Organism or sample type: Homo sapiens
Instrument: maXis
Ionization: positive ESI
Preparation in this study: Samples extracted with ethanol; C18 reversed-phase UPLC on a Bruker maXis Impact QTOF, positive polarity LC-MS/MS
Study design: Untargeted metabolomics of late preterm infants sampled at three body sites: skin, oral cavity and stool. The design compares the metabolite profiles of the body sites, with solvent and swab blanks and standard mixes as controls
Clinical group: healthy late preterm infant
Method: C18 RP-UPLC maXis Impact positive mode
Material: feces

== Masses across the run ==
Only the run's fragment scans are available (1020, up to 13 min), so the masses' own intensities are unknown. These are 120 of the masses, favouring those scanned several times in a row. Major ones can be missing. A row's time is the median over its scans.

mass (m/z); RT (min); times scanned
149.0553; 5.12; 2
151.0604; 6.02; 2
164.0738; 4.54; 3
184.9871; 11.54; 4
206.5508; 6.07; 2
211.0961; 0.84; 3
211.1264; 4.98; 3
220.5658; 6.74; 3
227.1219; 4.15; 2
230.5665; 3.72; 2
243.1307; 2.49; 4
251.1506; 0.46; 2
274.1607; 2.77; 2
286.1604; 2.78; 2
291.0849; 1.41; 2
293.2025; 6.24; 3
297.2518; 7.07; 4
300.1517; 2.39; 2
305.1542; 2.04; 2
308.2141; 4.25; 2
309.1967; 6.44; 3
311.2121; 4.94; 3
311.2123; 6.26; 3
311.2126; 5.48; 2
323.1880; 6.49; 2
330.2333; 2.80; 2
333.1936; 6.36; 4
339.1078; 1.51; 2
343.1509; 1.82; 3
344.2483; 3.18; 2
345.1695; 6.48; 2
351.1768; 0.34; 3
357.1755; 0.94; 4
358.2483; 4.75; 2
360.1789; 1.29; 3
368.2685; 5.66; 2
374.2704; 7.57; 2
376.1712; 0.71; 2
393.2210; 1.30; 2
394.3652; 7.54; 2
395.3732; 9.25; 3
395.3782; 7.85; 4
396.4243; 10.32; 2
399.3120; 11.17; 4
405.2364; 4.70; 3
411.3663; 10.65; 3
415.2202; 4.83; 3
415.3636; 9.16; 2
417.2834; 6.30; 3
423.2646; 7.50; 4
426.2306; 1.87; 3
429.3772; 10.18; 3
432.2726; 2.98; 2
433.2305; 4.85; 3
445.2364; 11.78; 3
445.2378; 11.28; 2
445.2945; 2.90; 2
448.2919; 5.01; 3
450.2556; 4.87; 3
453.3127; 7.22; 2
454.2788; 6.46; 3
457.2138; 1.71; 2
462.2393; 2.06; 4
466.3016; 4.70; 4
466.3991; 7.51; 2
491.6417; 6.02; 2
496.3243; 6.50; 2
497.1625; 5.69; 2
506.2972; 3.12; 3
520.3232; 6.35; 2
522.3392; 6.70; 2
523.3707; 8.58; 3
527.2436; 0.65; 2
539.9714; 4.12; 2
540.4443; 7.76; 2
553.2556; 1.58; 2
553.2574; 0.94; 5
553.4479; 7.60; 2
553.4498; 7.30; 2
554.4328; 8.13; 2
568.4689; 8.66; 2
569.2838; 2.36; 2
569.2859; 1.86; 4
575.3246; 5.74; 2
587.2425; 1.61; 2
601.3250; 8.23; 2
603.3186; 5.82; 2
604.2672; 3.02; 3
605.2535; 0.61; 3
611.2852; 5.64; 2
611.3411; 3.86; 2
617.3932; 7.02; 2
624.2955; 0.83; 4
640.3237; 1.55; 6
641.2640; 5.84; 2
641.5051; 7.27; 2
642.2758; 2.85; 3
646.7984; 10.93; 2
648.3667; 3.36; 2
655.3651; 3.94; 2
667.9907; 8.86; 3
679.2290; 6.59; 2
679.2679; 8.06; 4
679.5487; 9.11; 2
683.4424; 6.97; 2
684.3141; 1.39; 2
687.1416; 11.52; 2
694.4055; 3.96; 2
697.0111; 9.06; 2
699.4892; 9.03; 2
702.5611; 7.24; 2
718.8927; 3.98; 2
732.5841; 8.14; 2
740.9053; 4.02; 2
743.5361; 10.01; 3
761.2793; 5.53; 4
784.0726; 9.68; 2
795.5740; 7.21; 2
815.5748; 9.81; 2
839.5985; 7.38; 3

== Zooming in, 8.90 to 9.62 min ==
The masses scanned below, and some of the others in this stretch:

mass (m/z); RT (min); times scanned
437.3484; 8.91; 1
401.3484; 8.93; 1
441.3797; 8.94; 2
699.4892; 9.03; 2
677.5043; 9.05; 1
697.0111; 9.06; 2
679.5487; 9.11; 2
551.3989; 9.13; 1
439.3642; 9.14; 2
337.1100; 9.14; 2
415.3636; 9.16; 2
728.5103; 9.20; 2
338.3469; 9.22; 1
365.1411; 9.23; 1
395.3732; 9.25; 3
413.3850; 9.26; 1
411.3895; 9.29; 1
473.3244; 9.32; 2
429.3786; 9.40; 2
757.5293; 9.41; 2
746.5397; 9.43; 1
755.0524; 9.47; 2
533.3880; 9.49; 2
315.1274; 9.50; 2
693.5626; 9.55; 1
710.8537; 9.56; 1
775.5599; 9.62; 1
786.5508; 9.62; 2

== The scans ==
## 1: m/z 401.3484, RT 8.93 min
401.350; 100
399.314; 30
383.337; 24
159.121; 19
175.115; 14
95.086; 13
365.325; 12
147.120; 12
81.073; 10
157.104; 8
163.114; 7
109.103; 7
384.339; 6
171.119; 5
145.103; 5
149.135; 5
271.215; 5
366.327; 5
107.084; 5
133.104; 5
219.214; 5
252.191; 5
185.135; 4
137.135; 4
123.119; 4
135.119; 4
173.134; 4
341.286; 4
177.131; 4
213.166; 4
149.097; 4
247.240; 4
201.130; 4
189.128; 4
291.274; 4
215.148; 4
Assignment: Neutral losses: H2O to 383.337, 2 H2O to 365.325. Small ions: 123.119 C9H15+, 109.103 C8H13+, 95.086 C7H11+. Formula: undetermined. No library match.

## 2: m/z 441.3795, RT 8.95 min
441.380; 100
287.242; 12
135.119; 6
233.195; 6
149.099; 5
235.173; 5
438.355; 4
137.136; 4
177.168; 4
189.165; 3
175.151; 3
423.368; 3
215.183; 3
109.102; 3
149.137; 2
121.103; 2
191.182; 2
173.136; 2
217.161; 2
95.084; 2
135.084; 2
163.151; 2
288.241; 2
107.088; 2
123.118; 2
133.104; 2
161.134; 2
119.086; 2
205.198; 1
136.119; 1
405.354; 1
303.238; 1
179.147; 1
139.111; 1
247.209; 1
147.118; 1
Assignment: Neutral losses: H2O to 423.368. Small ions: 123.118 C9H15+, 121.103 C9H13+, 109.102 C8H13+, 107.088 C8H11+. Formula: undetermined. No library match.

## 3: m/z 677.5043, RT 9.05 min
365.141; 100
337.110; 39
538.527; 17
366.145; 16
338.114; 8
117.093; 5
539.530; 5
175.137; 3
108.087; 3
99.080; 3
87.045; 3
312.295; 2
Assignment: Tentative composition C37H70N2NaO7+. This scan alone may not settle the call.

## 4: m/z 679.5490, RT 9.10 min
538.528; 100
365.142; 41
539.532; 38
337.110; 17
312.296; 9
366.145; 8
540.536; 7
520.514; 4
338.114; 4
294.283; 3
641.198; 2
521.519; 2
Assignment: Ion C36H76N2O7P+, likely [M+H]+ of C36H75N2O7P; structure open. (p = 0.92)

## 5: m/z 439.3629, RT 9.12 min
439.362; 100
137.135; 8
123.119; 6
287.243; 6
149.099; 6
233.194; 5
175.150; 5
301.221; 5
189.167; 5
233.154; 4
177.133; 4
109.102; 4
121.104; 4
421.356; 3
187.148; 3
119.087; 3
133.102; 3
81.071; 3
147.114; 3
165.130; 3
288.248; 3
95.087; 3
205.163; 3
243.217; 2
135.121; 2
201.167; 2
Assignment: Ion formula C30H47O2+; adduct and structure open. This scan alone may not settle the call.

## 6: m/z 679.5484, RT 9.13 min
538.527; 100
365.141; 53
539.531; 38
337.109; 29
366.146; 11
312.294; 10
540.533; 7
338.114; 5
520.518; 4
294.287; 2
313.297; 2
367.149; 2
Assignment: Ion C36H76N2O7P+, likely [M+H]+ of C36H75N2O7P; structure open. (p = 0.91)

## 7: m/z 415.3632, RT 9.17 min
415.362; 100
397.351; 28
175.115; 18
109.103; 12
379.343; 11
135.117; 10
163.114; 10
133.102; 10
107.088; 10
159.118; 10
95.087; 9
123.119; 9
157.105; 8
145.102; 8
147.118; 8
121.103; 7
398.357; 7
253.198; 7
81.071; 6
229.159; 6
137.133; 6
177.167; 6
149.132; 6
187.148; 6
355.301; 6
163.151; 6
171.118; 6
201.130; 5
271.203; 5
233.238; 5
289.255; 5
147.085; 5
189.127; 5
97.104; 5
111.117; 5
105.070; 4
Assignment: Ion C28H47O2+, likely [M+H]+ of C28H46O2; structure open. (p = 0.82). Likely class: Steroids and steroid derivatives.
Structure candidates for C28H46O2 [M+H]+, most likely first: CC(C)C(C)CCC(C)C1CCC2C3C(C=O)=C4CC(O)CCC4(C)C3CCC12C (17%) | 7-Ketocampesterol, CC(C)C(C)CCC(C)C1CCC2C3C(=O)C=C4CC(O)CCC4(C)C3CCC12C (12%) | CCC(CCCC1CCC2C3C(=O)C=C4CC(O)CCC4(C)C3CCC12C)C(C)C (3%) | other (68%)
Annotated peaks: 81.071: C6H9+ | 95.087: C7H11+ | 105.070: C8H9+ | 111.117: C8H15+ | 121.103: C9H13+ | 123.119: C9H15+ | 133.102: C10H13+ | 135.117: C10H15+ | 137.133: C10H17+ | 145.102: C11H13+ | 147.118: C11H15+ | 149.132: C11H17+ | 159.118: C12H15+ | 163.114: C11H15O+ | 171.118: C13H15+ | 187.148: C14H19+ | 189.127: C13H17O+ | 229.159: C16H21O+ | 289.255: C20H33O+ | 355.301: C25H39O+ | 397.351: C28H45O+ | 415.362: precursor

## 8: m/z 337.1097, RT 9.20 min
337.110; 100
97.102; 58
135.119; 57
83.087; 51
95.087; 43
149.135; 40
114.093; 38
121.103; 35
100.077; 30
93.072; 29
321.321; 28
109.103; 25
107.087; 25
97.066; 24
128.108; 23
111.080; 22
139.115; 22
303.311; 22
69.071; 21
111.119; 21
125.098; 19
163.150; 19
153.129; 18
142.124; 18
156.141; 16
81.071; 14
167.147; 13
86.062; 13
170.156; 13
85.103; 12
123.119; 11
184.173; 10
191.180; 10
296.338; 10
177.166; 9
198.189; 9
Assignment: Small ions: 163.150 C12H19+, 123.119 C9H15+, 121.103 C9H13+, 111.119 C8H15+, 109.103 C8H13+, 107.087 C8H11+, 97.102 C7H13+, 95.087 C7H11+, 93.072 C7H9+, 86.062 C4H8NO+, 85.103 C6H13+, 83.087 C6H11+, 81.071 C6H9+, 69.071 C5H9+. Formula candidates: C19H18N2O2P+, score 0.13. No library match.

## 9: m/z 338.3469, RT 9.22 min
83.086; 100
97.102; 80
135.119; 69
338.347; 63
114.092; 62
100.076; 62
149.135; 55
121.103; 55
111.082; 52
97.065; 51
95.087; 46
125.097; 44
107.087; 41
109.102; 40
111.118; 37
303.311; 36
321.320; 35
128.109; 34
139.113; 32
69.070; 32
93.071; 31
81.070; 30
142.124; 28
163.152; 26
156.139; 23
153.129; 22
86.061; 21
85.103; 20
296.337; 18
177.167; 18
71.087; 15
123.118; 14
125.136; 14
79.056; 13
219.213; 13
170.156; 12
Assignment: Neutral losses: NH3 to 321.320, H2O + NH3 to 303.311, C2H2O to 296.337. Small ions: 170.156 C10H20NO+, 135.119 C10H15+, 128.109 C7H14NO+, 123.118 C9H15+, 121.103 C9H13+, 111.118 C8H15+, 109.102 C8H13+, 107.087 C8H11+, 97.102 C7H13+, 95.087 C7H11+, 93.071 C7H9+, 86.061 C4H8NO+, 85.103 C6H13+, 83.086 C6H11+, 79.056 C6H7+, 71.087 C5H11+, 69.070 C5H9+. Formula: undetermined. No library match.

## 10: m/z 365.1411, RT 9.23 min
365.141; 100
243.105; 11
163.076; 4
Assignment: Tentative composition C20H22NaO5+. This scan alone may not settle the call.

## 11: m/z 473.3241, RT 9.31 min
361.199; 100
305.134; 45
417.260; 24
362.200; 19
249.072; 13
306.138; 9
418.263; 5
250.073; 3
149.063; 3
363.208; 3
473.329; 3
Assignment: Ion formula C29H46O3P+; adduct and structure open. This scan alone may not settle the call. Some main peaks are unassigned, so the spectrum may be mixed.

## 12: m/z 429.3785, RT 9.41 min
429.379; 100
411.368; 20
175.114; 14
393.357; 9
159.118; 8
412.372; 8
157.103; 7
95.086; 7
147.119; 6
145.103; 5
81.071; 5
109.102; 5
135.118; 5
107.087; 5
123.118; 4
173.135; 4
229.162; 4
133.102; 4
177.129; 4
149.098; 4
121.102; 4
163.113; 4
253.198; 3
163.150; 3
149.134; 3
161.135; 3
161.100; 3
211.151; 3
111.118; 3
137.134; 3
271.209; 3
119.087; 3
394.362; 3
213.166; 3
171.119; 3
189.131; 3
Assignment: Ion formula C29H49O2+; adduct and structure open. (p = 1.00).
Annotated peaks: 81.071: C6H9+ | 95.086: C7H11+ | 107.087: C8H11+ | 109.102: C8H13+ | 111.118: C8H15+ | 119.087: C9H11+ | 121.102: C9H13+ | 123.118: C9H15+ | 133.102: C10H13+ | 135.118: C10H15+ | 137.134: C10H17+ | 145.103: C11H13+ | 147.119: C11H15+ | 149.098: C10H13O+ | 149.134: C11H17+ | 159.118: C12H15+ | 161.135: C12H17+ | 163.113: C11H15O+ | 163.150: C12H19+ | 171.119: C13H15+ | 173.135: C13H17+ | 175.114: C12H15O+ | 177.129: C12H17O+ | 211.151: C16H19+ | 213.166: C16H21+ | 271.209: C19H27O+ | 393.357: C29H45+ | 429.379: precursor

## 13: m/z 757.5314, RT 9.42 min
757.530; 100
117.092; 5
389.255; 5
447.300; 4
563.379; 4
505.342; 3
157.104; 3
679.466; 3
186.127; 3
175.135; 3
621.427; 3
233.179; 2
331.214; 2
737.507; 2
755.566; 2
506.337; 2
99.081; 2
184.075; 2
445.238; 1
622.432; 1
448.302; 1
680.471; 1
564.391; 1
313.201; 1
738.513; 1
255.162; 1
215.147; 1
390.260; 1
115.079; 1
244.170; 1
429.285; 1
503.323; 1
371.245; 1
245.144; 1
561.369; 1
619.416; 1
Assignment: Tentative composition C42H75N2NaO6P+. This ion alone may not settle the call. (p = 0.84).
Annotated peaks: 99.081: C6H11O+ | 117.092: C6H13O2+ | 757.530: precursor

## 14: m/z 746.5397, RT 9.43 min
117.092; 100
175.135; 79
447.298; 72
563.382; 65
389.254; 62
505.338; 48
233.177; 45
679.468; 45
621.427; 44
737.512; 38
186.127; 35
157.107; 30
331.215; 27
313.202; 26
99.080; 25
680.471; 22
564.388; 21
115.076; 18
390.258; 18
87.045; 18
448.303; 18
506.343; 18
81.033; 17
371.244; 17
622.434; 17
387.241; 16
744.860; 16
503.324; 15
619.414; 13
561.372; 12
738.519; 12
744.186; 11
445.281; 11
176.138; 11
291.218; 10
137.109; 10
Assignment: Small ions: 137.109 C8H13N2+, 87.045 C4H7O2+. Formula candidates: C40H76NO11+, score 0.15. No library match.

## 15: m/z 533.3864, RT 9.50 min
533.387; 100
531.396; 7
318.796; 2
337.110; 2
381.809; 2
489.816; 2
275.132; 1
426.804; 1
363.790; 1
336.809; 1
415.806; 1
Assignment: Tentative composition C30H54NaO6+. This ion alone may not settle the call.

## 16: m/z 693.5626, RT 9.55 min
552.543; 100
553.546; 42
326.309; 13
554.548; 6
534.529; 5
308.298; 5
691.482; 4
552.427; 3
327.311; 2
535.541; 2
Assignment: Lipid PE-Cer 35:0;O3 (C37H77N2O7P, [M+H]+); chains and positions are not fixed. (p = 0.92).
Annotated peaks: 308.298: C20H38NO+ | 534.529: C35H68NO2+

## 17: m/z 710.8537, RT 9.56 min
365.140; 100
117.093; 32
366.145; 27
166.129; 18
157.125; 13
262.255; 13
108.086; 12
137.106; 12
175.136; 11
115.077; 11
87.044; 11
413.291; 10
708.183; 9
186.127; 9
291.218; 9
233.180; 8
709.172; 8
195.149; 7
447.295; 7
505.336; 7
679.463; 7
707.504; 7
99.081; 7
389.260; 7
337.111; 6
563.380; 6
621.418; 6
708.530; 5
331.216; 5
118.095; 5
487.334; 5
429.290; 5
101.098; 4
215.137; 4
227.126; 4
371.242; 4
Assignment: Small ions: 117.093 C6H13O2+, 87.044 C4H7O2+. Formula: undetermined. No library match.

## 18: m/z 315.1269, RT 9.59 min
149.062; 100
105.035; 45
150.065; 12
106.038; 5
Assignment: [M+H]+ of C18H18O5; probably Diethylene glycol dibenzoate, O=C(OCCOCCOC(=O)c1ccccc1)c1ccccc1 or a near isomer. (p = 0.89).
Structure candidates for C18H18O5 [M+H]+, most likely first: Diethylene glycol dibenzoate, O=C(OCCOCCOC(=O)c1ccccc1)c1ccccc1 (45%) | other (55%)
Annotated peaks: 105.035: C7H5O+ | 149.062: C9H9O2+

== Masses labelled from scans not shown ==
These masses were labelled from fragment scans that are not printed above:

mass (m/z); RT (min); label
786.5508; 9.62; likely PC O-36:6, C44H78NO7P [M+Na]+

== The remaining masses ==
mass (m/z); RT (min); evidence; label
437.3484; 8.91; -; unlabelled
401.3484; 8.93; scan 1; unlabelled
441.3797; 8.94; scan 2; unlabelled
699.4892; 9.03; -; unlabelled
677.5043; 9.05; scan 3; tentatively C37H70N2NaO7+
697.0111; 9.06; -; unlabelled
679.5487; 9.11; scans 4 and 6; probably C36H75N2O7P [M+H]+
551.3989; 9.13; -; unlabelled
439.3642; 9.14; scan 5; probably C30H47O2+
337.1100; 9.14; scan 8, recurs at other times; unlabelled (perhaps background, or a peak's tail)
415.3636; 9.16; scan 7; probably C28H46O2 [M+H]+
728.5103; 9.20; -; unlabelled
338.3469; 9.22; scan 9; unlabelled
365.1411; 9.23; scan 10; tentatively C20H22NaO5+
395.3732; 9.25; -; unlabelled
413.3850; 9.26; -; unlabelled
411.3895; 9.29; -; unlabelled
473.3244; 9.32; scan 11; probably C29H46O3P+ (the spectrum may be mixed)
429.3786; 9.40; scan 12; C29H49O2+
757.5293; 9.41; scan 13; tentatively C42H75N2NaO6P+
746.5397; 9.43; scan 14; unlabelled
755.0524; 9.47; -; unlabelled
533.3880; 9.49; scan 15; tentatively C30H54NaO6+
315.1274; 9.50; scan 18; likely Diethylene glycol dibenzoate or an isomer, C18H18O5 [M+H]+, usually a lab contaminant
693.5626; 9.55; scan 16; PE-Cer 35:0;O3, C37H77N2O7P [M+H]+
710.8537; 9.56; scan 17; unlabelled
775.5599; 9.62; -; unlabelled